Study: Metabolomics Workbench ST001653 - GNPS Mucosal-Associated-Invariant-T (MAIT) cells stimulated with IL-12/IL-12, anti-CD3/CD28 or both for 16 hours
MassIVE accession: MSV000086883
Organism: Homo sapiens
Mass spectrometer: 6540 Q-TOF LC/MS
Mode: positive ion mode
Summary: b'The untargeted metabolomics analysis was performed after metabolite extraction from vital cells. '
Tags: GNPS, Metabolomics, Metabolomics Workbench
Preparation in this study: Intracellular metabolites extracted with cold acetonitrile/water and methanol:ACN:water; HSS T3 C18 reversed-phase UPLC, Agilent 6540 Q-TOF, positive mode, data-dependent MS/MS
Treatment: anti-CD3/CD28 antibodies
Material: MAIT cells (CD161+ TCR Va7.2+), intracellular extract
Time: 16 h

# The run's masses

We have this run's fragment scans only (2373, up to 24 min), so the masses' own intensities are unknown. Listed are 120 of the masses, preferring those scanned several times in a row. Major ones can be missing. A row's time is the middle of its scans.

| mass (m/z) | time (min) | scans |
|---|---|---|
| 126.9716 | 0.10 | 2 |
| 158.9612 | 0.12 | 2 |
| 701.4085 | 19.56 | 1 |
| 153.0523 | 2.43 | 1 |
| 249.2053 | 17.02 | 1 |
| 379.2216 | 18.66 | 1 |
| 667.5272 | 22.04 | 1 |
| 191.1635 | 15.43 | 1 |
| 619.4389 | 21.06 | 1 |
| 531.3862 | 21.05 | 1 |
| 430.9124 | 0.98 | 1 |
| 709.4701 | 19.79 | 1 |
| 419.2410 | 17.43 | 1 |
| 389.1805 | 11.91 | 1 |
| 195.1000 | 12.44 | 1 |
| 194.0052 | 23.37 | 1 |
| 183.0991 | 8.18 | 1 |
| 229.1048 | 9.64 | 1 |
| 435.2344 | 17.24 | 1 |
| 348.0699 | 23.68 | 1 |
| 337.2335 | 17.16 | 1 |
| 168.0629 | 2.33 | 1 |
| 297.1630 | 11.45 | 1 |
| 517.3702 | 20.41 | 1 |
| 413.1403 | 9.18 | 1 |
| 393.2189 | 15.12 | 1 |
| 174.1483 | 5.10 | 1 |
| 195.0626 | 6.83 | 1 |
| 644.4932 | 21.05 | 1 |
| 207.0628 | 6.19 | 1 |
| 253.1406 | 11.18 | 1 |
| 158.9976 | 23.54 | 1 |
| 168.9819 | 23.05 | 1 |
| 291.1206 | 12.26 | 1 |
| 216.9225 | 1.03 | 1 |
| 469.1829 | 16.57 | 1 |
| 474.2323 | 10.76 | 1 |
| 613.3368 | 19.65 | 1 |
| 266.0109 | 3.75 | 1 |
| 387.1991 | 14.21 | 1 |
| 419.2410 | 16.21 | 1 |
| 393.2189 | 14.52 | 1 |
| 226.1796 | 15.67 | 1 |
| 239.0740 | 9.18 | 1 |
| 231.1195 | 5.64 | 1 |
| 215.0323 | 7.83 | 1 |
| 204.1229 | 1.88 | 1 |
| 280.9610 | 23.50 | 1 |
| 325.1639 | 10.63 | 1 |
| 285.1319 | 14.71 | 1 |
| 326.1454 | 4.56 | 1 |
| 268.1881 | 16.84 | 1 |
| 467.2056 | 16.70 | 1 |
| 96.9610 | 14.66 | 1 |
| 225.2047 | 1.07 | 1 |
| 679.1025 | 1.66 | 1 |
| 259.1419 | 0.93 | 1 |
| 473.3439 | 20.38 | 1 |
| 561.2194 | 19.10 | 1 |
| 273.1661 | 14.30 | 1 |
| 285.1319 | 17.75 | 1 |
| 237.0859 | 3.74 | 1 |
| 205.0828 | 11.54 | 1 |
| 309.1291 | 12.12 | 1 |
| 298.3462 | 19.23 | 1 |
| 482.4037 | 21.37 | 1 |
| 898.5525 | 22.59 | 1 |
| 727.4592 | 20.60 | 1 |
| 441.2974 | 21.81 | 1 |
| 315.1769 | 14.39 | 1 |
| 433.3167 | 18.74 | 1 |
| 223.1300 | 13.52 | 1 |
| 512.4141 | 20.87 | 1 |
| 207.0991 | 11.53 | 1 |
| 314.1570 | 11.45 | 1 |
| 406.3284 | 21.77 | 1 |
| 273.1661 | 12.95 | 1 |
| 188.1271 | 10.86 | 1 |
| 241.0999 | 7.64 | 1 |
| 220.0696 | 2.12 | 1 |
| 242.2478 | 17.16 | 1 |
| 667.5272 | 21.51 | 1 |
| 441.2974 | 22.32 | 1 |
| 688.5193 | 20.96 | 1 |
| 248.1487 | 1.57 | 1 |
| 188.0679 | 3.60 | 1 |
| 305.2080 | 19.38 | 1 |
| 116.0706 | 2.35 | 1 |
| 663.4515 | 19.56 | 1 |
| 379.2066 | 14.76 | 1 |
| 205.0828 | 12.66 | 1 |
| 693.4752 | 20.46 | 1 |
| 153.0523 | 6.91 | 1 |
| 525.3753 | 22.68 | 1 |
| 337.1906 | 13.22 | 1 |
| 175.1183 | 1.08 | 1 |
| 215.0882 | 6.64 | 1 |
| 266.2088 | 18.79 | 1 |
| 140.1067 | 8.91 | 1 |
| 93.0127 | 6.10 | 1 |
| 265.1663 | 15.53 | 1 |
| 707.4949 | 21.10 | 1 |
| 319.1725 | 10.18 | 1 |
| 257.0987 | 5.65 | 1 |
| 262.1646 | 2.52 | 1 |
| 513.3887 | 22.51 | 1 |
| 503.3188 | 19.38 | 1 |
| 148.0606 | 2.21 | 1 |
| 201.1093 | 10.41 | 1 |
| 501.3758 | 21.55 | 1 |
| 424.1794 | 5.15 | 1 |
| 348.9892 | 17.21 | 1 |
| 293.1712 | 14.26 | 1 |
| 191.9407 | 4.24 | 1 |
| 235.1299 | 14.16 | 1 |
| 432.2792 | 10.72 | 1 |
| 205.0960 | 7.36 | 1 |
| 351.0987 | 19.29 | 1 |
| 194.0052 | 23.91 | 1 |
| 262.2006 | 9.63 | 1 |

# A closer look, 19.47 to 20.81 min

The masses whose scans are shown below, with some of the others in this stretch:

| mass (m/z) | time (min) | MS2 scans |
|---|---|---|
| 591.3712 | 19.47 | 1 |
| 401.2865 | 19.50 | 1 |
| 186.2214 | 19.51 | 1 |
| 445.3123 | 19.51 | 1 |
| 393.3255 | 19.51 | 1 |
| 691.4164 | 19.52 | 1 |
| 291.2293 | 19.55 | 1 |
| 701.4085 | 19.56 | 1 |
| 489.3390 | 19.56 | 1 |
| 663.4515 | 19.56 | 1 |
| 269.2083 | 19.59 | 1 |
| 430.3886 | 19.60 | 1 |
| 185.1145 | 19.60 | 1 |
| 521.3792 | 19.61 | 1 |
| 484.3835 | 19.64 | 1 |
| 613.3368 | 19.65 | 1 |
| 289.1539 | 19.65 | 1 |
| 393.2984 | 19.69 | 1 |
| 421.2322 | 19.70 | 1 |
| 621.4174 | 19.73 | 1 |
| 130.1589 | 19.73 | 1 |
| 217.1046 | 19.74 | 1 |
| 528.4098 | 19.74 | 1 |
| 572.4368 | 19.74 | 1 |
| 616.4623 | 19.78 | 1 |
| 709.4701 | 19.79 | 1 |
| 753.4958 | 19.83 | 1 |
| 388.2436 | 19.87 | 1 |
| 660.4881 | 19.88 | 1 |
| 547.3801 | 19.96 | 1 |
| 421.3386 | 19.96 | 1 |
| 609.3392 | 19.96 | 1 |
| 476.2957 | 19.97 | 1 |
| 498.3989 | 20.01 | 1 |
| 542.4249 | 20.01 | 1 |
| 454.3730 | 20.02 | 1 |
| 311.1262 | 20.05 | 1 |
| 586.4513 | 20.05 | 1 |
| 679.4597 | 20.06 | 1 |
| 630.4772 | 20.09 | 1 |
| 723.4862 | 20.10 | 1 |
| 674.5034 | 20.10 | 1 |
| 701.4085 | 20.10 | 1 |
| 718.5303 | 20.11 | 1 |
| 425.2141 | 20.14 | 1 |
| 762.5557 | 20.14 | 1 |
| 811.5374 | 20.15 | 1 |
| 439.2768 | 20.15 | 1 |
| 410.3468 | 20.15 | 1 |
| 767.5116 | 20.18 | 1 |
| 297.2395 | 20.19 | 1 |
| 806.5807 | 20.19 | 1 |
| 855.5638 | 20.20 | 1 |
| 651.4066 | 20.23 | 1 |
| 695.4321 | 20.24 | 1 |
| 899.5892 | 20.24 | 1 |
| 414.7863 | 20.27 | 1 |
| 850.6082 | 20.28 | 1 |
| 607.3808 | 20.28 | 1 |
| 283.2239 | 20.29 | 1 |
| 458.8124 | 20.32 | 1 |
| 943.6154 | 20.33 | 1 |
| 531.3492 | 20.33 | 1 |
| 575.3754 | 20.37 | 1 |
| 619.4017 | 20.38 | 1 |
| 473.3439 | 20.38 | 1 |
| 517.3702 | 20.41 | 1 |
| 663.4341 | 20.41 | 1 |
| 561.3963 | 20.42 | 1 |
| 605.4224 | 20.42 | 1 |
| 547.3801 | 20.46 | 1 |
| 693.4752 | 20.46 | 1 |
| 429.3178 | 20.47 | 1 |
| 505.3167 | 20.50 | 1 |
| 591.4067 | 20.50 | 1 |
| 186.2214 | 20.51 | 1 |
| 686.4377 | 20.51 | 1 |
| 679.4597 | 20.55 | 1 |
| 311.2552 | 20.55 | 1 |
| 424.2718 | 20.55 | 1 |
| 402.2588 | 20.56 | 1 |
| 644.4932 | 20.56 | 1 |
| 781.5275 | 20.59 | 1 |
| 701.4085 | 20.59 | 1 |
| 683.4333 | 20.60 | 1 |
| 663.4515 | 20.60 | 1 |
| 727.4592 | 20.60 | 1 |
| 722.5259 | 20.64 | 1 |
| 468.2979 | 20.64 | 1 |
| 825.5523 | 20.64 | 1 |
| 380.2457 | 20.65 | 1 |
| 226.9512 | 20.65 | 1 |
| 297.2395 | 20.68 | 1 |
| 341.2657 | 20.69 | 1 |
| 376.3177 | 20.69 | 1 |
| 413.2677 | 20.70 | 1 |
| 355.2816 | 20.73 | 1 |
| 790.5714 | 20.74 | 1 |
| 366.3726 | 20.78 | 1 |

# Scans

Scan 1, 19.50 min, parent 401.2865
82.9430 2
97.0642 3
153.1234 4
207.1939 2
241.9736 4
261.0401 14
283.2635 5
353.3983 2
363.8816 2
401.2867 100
Best ion formula, uncertain: C20H42NaO6+. Another ion of the same compound would help confirm this.

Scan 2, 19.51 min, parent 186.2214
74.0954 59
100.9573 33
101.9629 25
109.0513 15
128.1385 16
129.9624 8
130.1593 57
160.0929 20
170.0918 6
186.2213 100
The ion is C12H28N+.

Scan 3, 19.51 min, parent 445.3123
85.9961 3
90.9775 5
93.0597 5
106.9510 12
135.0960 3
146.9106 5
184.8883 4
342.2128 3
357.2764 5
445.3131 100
Best ion formula, uncertain: C22H46NaO7+. Another ion of the same compound would help confirm this.

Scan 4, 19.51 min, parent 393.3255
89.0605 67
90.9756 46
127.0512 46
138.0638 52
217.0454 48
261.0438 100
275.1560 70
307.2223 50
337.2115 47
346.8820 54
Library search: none. Formula: undetermined. Fragments with one fitting formula: 89.0605 C4H9O2+.

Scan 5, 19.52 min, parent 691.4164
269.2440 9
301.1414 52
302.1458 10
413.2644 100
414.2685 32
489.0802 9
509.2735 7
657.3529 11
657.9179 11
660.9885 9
Likely formula C40H60O8 ([M+Na]+, ion C40H60NaO8+). This scan alone may not settle the call. Estimated probability 0.77.
Peak formulas, by exact mass: 413.2644 = C24H38NaO4+

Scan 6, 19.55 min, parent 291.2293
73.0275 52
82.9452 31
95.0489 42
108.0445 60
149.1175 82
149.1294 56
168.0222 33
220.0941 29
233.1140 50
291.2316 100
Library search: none. Formula: undetermined. Fragments with one fitting formula: 149.1175 C7H17O3+, 73.0275 C3H5O2+.

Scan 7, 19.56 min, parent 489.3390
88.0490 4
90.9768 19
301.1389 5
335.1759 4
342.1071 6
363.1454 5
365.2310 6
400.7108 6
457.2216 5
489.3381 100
Best ion formula, uncertain: C24H50NaO8+. Another ion of the same compound would help confirm this.

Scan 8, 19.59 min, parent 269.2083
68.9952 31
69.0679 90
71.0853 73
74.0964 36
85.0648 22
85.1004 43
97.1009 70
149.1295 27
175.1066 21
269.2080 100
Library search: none. Formula: undetermined. Fragments with one fitting formula: 85.1004 C6H13+, 74.0964 C4H12N+, 71.0853 C5H11+.

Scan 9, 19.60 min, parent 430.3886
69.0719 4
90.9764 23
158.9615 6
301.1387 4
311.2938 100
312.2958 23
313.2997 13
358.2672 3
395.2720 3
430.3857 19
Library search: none. Candidate ion formulas, none certain: C25H52NO4+ 0.19.

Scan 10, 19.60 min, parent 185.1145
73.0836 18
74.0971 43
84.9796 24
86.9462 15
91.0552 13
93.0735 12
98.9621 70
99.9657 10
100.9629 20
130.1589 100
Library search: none. Formula: undetermined.

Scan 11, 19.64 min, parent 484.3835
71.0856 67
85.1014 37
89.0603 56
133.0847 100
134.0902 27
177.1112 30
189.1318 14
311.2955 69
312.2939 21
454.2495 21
Likely formula C24H50O8 ([M+NH4]+, ion C24H54NO8+).

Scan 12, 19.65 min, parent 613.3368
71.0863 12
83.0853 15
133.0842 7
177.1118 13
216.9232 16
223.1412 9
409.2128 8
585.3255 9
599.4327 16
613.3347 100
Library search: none. Formula: undetermined. Fragments with one fitting formula: 83.0853 C6H11+, 71.0863 C5H11+.

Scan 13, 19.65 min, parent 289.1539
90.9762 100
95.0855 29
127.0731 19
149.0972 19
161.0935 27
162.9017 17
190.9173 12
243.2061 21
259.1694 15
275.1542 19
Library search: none. Formula: undetermined. Fragments with one fitting formula: 95.0855 C7H11+.

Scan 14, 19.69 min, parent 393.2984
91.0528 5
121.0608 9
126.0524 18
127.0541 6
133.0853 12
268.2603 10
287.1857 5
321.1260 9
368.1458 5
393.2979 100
Best ion formula, uncertain: C24H41O4+. This scan alone may not settle the call.

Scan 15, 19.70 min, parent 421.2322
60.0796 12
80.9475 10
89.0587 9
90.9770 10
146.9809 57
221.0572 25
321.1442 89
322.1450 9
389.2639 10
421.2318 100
[M+Na]+ of C18H39O7P; best candidate, uncertain: Tri(butoxyethyl)phosphate, CCCCOCCOP(=O)(OCCOCCCC)OCCOCCCC. Estimated probability 0.62.
Peak formulas, by exact mass: 89.0587 = C4H9O2+; 146.9809 = C2H5NaO4P+; 321.1442 = C12H27NaO6P+; 421.2318 = precursor
Structure candidates for C18H39O7P [M+Na]+, most likely first: Tri(butoxyethyl)phosphate, CCCCOCCOP(=O)(OCCOCCCC)OCCOCCCC (0.70); other (0.30)

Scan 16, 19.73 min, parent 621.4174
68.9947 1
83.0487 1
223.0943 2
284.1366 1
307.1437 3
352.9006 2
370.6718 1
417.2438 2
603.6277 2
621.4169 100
The ion is C30H62NaO11+. Another ion of the same compound would help confirm this.

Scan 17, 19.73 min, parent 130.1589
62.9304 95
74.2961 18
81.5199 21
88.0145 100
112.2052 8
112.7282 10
The ion is C8H20N+. This scan alone may not settle the call. Some main peaks are unassigned, so the spectrum may be mixed.

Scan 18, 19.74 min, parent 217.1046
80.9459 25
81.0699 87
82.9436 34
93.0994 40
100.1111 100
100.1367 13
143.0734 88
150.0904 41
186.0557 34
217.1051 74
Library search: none. Formula: undetermined. Fragments with one fitting formula: 81.0699 C6H9+.

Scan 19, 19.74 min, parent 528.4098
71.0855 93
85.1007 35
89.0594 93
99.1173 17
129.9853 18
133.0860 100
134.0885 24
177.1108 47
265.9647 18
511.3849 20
[M+NH4]+ of C26H54O9; probably CCCCCCCCCCOCCOCCOCCOCCOCCOCCOCCOCCO or a near isomer. Estimated probability 0.71. Class: Organooxygen compounds.
Peak formulas, by exact mass: 71.0855 = C5H11+; 85.1007 = C6H13+; 89.0594 = C4H9O2+; 99.1173 = C7H15+; 133.0860 = C6H13O3+; 511.3849 = C26H55O9+

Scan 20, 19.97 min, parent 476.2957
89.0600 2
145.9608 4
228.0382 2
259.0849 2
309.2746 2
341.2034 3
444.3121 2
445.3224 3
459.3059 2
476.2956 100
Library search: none. Formula: undetermined. Fragments with one fitting formula: 89.0600 C4H9O2+.

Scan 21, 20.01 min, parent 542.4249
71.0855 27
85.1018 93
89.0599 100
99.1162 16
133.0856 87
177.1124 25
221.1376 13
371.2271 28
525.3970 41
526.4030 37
Likely formula C27H56O9 ([M+NH4]+, ion C27H60NO9+). Estimated probability 0.94.
Peak formulas, by exact mass: 71.0855 = C5H11+; 85.1018 = C6H13+; 89.0599 = C4H9O2+; 99.1162 = C7H15+; 133.0856 = C6H13O3+; 177.1124 = C8H17O4+; 221.1376 = C10H21O5+; 371.2271 = C16H35O9+; 525.3970 = C27H57O9+
Structure candidates for C27H56O9 [M+NH4]+, most likely first: CCCCCCCCCCCOCCOCCOCCOCCOCCOCCOCCOCCO (0.44); other (0.56)

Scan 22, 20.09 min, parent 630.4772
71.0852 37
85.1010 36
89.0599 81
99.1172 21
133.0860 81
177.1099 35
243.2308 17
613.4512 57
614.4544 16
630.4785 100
Likely formula C31H64O11 ([M+NH4]+, ion C31H68NO11+). Estimated probability 0.92.
Peak formulas, by exact mass: 71.0852 = C5H11+; 85.1010 = C6H13+; 89.0599 = C4H9O2+; 99.1172 = C7H15+; 133.0860 = C6H13O3+; 243.2308 = C15H31O2+; 613.4512 = C31H65O11+; 630.4785 = precursor
Structure candidates for C31H64O11 [M+NH4]+, most likely first: CCCCCCCCCCCOCCOCCOCCOCCOCCOCCOCCOCCOCCOCCO (0.48); other (0.52)

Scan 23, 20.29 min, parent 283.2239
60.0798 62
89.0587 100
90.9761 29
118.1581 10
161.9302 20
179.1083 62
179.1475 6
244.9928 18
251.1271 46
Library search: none. Formula: undetermined. Fragments with one fitting formula: 89.0587 C4H9O2+, 60.0798 C3H10N+.

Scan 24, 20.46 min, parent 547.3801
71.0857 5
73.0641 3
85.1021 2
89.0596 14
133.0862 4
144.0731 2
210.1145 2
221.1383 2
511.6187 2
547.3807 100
Likely formula C27H56O9 ([M+Na]+, ion C27H56NaO9+). Another ion of the same compound would help confirm this. Estimated probability 0.72.
Peak formulas, by exact mass: 71.0857 = C5H11+; 73.0641 = C4H9O+; 85.1021 = C6H13+; 89.0596 = C4H9O2+; 133.0862 = C6H13O3+; 221.1383 = C10H21O5+; 547.3807 = precursor

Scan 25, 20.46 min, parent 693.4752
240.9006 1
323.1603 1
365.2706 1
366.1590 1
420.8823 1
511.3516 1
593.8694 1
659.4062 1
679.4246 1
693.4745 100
The ion is C34H70NaO12+. Another ion of the same compound would help confirm this.

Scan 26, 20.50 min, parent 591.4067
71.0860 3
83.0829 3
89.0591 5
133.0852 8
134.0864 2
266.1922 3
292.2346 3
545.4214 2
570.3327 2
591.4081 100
Best ion formula, uncertain: C29H60NaO10+. This scan alone may not settle the call.

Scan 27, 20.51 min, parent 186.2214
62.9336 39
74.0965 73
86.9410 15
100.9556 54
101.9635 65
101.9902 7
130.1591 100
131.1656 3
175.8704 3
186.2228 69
The ion is C12H28N+.

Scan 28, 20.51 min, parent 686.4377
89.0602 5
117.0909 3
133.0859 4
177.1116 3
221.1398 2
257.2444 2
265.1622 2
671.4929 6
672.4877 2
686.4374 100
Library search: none. Formula: undetermined. Fragments with one fitting formula: 133.0859 C6H13O3+, 89.0602 C4H9O2+.

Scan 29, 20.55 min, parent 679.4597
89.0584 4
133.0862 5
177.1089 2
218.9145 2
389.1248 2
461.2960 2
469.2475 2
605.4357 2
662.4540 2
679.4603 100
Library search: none. Formula: undetermined. Fragments with one fitting formula: 133.0862 C6H13O3+.

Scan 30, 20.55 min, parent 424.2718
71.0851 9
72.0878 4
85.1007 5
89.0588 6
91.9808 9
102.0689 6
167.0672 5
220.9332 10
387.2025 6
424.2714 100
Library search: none. Formula: undetermined. Fragments with one fitting formula: 89.0588 C4H9O2+, 85.1007 C6H13+, 71.0851 C5H11+.

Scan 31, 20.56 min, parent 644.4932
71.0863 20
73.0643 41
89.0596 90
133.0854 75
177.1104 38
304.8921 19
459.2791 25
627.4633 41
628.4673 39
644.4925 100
Tentatively CCCCCCCCCCCCOCCOCCOCCOCCOCCOCCOCCOCCOCCOCCO or a related isomer (C32H66O11, [M+NH4]+). Estimated probability 0.69.
Peak formulas, by exact mass: 71.0863 = C5H11+; 73.0643 = C4H9O+; 89.0596 = C4H9O2+; 133.0854 = C6H13O3+; 459.2791 = C20H43O11+; 644.4925 = precursor

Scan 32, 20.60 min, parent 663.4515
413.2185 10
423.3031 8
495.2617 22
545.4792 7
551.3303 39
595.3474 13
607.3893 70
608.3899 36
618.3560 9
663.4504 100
Best ion formula, uncertain: C42H64O4P+. This scan alone may not settle the call. Estimated probability 0.81.
Peak formulas, by exact mass: 551.3303 = C34H48O4P+; 607.3893 = C38H56O4P+; 663.4504 = precursor

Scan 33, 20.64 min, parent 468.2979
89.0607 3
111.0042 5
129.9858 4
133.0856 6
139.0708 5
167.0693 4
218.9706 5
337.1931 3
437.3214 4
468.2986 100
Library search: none. Formula: undetermined.

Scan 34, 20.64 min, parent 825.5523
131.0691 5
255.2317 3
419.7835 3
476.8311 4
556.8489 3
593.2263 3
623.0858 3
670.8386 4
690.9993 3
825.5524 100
Best ion formula, uncertain: C40H82NaO15+. Another ion of the same compound would help confirm this.

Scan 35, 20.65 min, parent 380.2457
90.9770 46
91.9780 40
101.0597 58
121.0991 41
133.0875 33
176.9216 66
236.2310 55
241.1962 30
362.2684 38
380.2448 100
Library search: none. Formula: undetermined. Fragments with one fitting formula: 101.0597 C5H9O2+.

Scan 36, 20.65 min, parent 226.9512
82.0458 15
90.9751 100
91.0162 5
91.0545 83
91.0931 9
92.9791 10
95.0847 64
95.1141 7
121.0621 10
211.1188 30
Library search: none. Formula: undetermined.

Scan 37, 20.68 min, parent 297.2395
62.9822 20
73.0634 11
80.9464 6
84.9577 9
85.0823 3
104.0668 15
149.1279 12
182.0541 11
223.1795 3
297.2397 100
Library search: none. Formula: undetermined. Fragments with one fitting formula: 149.1279 C6H17N2O2+.

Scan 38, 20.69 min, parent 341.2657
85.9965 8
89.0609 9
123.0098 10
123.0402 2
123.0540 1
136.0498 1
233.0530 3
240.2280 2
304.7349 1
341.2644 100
Best ion formula, uncertain: C18H38NaO4+. Another ion of the same compound would help confirm this.

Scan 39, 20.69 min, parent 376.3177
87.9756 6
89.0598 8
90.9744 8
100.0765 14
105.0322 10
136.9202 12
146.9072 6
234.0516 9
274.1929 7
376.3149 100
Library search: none. Formula: undetermined. Fragments with one fitting formula: 100.0765 C5H10NO+, 89.0598 C4H9O2+.

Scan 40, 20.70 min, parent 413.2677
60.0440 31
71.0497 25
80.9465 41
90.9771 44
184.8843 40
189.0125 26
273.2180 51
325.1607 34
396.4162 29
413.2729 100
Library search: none. Formula: undetermined. Fragments with one fitting formula: 71.0497 C4H7O+, 60.0440 C2H6NO+.

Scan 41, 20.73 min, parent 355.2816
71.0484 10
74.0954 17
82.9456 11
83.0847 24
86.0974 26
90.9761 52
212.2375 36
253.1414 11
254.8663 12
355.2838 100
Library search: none. Formula: undetermined. Fragments with one fitting formula: 83.0847 C6H11+, 74.0954 C4H12N+.

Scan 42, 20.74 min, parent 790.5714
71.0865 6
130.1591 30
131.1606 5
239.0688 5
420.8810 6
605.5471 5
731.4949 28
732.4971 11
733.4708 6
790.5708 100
Best ion formula, uncertain: C44H82NNaO7P+. Estimated probability 0.57.
Peak formulas, by exact mass: 130.1591 = C8H20N+; 731.4949 = C41H73NaO7P+; 790.5708 = precursor

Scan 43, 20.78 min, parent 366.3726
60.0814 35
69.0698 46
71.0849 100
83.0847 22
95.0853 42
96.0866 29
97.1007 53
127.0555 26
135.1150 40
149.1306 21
Best ion formula, uncertain: C24H48NO+. Estimated probability 0.81.
Peak formulas, by exact mass: 60.0814 = C3H10N+; 69.0698 = C5H9+; 71.0849 = C5H11+; 83.0847 = C6H11+; 95.0853 = C7H11+; 97.1007 = C7H13+

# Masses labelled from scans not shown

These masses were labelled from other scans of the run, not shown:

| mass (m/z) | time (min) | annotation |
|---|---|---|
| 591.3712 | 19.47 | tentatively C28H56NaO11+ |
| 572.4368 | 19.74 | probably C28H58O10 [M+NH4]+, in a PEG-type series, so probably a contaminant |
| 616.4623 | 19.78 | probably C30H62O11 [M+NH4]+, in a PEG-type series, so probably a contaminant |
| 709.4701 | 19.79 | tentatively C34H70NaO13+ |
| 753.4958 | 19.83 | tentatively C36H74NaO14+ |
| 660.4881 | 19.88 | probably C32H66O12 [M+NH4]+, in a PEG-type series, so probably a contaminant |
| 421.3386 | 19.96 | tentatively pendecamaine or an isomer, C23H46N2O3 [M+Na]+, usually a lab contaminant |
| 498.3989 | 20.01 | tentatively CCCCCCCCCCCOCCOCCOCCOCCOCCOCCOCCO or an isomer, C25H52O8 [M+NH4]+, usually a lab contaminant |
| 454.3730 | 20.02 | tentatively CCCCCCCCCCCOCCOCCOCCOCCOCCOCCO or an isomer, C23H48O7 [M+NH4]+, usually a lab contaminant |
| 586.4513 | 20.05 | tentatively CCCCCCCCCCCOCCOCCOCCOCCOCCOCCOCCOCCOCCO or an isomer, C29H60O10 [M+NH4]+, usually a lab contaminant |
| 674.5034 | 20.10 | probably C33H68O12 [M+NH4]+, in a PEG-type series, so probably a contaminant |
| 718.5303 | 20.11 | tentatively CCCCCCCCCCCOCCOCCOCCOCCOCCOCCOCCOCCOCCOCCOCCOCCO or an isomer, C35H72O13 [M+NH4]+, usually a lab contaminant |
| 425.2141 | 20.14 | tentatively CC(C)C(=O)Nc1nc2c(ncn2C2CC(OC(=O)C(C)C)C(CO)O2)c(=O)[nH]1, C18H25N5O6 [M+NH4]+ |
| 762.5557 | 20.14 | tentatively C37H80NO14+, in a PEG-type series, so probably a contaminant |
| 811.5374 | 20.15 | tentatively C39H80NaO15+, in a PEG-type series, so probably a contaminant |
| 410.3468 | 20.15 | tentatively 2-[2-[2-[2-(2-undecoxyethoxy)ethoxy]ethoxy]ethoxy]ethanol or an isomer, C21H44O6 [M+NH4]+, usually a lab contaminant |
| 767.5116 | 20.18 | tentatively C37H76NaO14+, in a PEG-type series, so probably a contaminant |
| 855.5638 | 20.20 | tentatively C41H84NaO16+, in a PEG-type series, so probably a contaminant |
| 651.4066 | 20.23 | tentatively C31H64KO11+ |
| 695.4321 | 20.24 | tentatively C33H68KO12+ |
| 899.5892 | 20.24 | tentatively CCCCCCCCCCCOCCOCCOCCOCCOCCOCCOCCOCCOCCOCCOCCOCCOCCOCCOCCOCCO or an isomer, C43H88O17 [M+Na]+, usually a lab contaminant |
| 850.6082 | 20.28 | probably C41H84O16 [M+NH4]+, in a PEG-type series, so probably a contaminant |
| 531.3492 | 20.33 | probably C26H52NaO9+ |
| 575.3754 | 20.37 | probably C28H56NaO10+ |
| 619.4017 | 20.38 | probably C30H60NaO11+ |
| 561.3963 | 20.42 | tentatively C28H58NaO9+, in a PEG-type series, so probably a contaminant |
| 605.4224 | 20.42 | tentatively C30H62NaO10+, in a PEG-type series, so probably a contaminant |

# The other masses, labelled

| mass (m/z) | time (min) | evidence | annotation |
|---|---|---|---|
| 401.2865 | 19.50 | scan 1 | tentatively C20H42NaO6+, in a PEG-type series, so probably a contaminant |
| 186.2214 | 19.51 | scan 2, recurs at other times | probably C12H28N+ (perhaps background, or a peak's tail) |
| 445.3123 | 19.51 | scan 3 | tentatively C22H46NaO7+, in a PEG-type series, so probably a contaminant |
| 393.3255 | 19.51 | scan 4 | no label |
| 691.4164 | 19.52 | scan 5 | probably C40H60O8 [M+Na]+ |
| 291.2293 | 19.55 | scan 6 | no label |
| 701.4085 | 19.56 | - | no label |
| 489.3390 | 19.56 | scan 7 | tentatively C24H50NaO8+, in a PEG-type series, so probably a contaminant |
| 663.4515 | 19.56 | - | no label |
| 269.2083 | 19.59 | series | likely a PEG-type polymer or detergent, one of a series 44.026 Da apart in neutral mass |
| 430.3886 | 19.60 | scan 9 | no label |
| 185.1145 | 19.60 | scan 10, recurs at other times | no label (perhaps background, or a peak's tail) |
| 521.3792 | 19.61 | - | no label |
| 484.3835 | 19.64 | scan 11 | probably C24H50O8 [M+NH4]+, in a PEG-type series, so probably a contaminant |
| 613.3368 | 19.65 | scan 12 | no label |
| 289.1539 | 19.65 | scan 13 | no label |
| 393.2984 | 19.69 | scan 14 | tentatively C24H41O4+ |
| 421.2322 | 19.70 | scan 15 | tentatively Tri(butoxyethyl)phosphate, C18H39O7P [M+Na]+, usually a lab contaminant |
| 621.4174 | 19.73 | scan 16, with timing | probably [M+Na]+ of the molecule that gives 616.4623 (C30H62O11), in a PEG-type series, so probably a contaminant |
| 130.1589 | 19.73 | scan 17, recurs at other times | probably C8H20N+ (the spectrum may be mixed) (perhaps background, or a peak's tail) |
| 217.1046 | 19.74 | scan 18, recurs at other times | no label (perhaps background, or a peak's tail) |
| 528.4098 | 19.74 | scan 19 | likely CCCCCCCCCCOCCOCCOCCOCCOCCOCCOCCOCCO or an isomer, C26H54O9 [M+NH4]+, usually a lab contaminant |
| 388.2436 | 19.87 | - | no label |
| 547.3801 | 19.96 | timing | probably [M+Na]+ of the molecule that gives 542.4249 (C27H56O9), in a PEG-type series, so probably a contaminant |
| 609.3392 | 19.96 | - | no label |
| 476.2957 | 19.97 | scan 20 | no label |
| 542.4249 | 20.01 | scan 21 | probably C27H56O9 [M+NH4]+, in a PEG-type series, so probably a contaminant |
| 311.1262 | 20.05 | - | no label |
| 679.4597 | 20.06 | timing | probably [M+Na]+ of the molecule that gives 674.5034 (C33H68O12), in a PEG-type series, so probably a contaminant |
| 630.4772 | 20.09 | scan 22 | probably C31H64O11 [M+NH4]+, in a PEG-type series, so probably a contaminant |
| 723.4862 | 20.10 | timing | probably [M+Na]+ of the molecule that gives 718.5303 (C35H72O13), usually a lab contaminant |
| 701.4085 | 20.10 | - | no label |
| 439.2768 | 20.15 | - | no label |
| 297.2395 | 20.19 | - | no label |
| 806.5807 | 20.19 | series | likely a PEG-type polymer or detergent, one of a series 44.026 Da apart in neutral mass |
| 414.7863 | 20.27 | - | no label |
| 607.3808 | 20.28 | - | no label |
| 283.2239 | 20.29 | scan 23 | no label |
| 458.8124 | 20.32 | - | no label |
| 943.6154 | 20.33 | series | likely a PEG-type polymer or detergent, one of a series 44.026 Da apart in neutral mass |
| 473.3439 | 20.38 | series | likely a PEG-type polymer or detergent, one of a series 44.026 Da apart in neutral mass |
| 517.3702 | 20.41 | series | likely a PEG-type polymer or detergent, one of a series 44.026 Da apart in neutral mass |
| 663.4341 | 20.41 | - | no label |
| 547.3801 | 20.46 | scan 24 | probably C27H56O9 [M+Na]+ |
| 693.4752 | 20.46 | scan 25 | probably C34H70NaO12+ |
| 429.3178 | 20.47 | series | likely a PEG-type polymer or detergent, one of a series 44.026 Da apart in neutral mass |
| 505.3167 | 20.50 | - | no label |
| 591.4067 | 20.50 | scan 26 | tentatively C29H60NaO10+ |
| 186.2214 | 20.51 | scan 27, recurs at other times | probably C12H28N+ (perhaps background, or a peak's tail) |
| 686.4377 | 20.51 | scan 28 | no label |
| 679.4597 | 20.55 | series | likely a PEG-type polymer or detergent, one of a series 44.026 Da apart in neutral mass |
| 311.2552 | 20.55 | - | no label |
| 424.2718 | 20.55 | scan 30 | no label |
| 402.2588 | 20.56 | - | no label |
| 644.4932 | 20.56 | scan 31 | tentatively CCCCCCCCCCCCOCCOCCOCCOCCOCCOCCOCCOCCOCCOCCO or an isomer, C32H66O11 [M+NH4]+, usually a lab contaminant |
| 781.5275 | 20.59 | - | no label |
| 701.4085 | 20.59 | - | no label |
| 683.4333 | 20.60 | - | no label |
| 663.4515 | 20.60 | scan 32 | tentatively C42H64O4P+ |
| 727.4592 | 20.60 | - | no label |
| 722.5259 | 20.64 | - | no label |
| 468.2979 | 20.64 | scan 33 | no label |
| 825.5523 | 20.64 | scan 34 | tentatively C40H82NaO15+ |
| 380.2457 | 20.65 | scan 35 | no label |
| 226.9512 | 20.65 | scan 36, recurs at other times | no label (perhaps background, or a peak's tail) |
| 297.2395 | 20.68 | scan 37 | no label |
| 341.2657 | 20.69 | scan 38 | tentatively C18H38NaO4+ |
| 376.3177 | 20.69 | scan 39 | no label |
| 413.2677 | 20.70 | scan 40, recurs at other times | no label (perhaps background, or a peak's tail) |
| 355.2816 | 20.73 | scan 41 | no label |
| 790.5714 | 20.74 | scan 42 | tentatively C44H82NNaO7P+ |
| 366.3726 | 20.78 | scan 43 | tentatively C24H48NO+ |

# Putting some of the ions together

- At 19.78 min, 2 masses probably come from one molecule, C30H62O11, in a PEG-type series, so probably a contaminant: 616.4623 [M+NH4]+ and 621.4174 [M+Na]+.
- At 20.01 min, 2 masses probably come from one molecule, C27H56O9, in a PEG-type series, so probably a contaminant: 542.4249 [M+NH4]+ and 547.3801 [M+Na]+.
- At 20.10 min, 2 masses probably come from one molecule, C33H68O12, in a PEG-type series, so probably a contaminant: 674.5034 [M+NH4]+ and 679.4597 [M+Na]+.
- At 20.11 min, 2 masses probably come from one molecule, tentatively CCCCCCCCCCCOCCOCCOCCOCCOCCOCCOCCOCCOCCOCCOCCOCCO or an isomer (C35H72O13), usually a lab contaminant: 718.5303 [M+NH4]+ and 723.4862 [M+Na]+.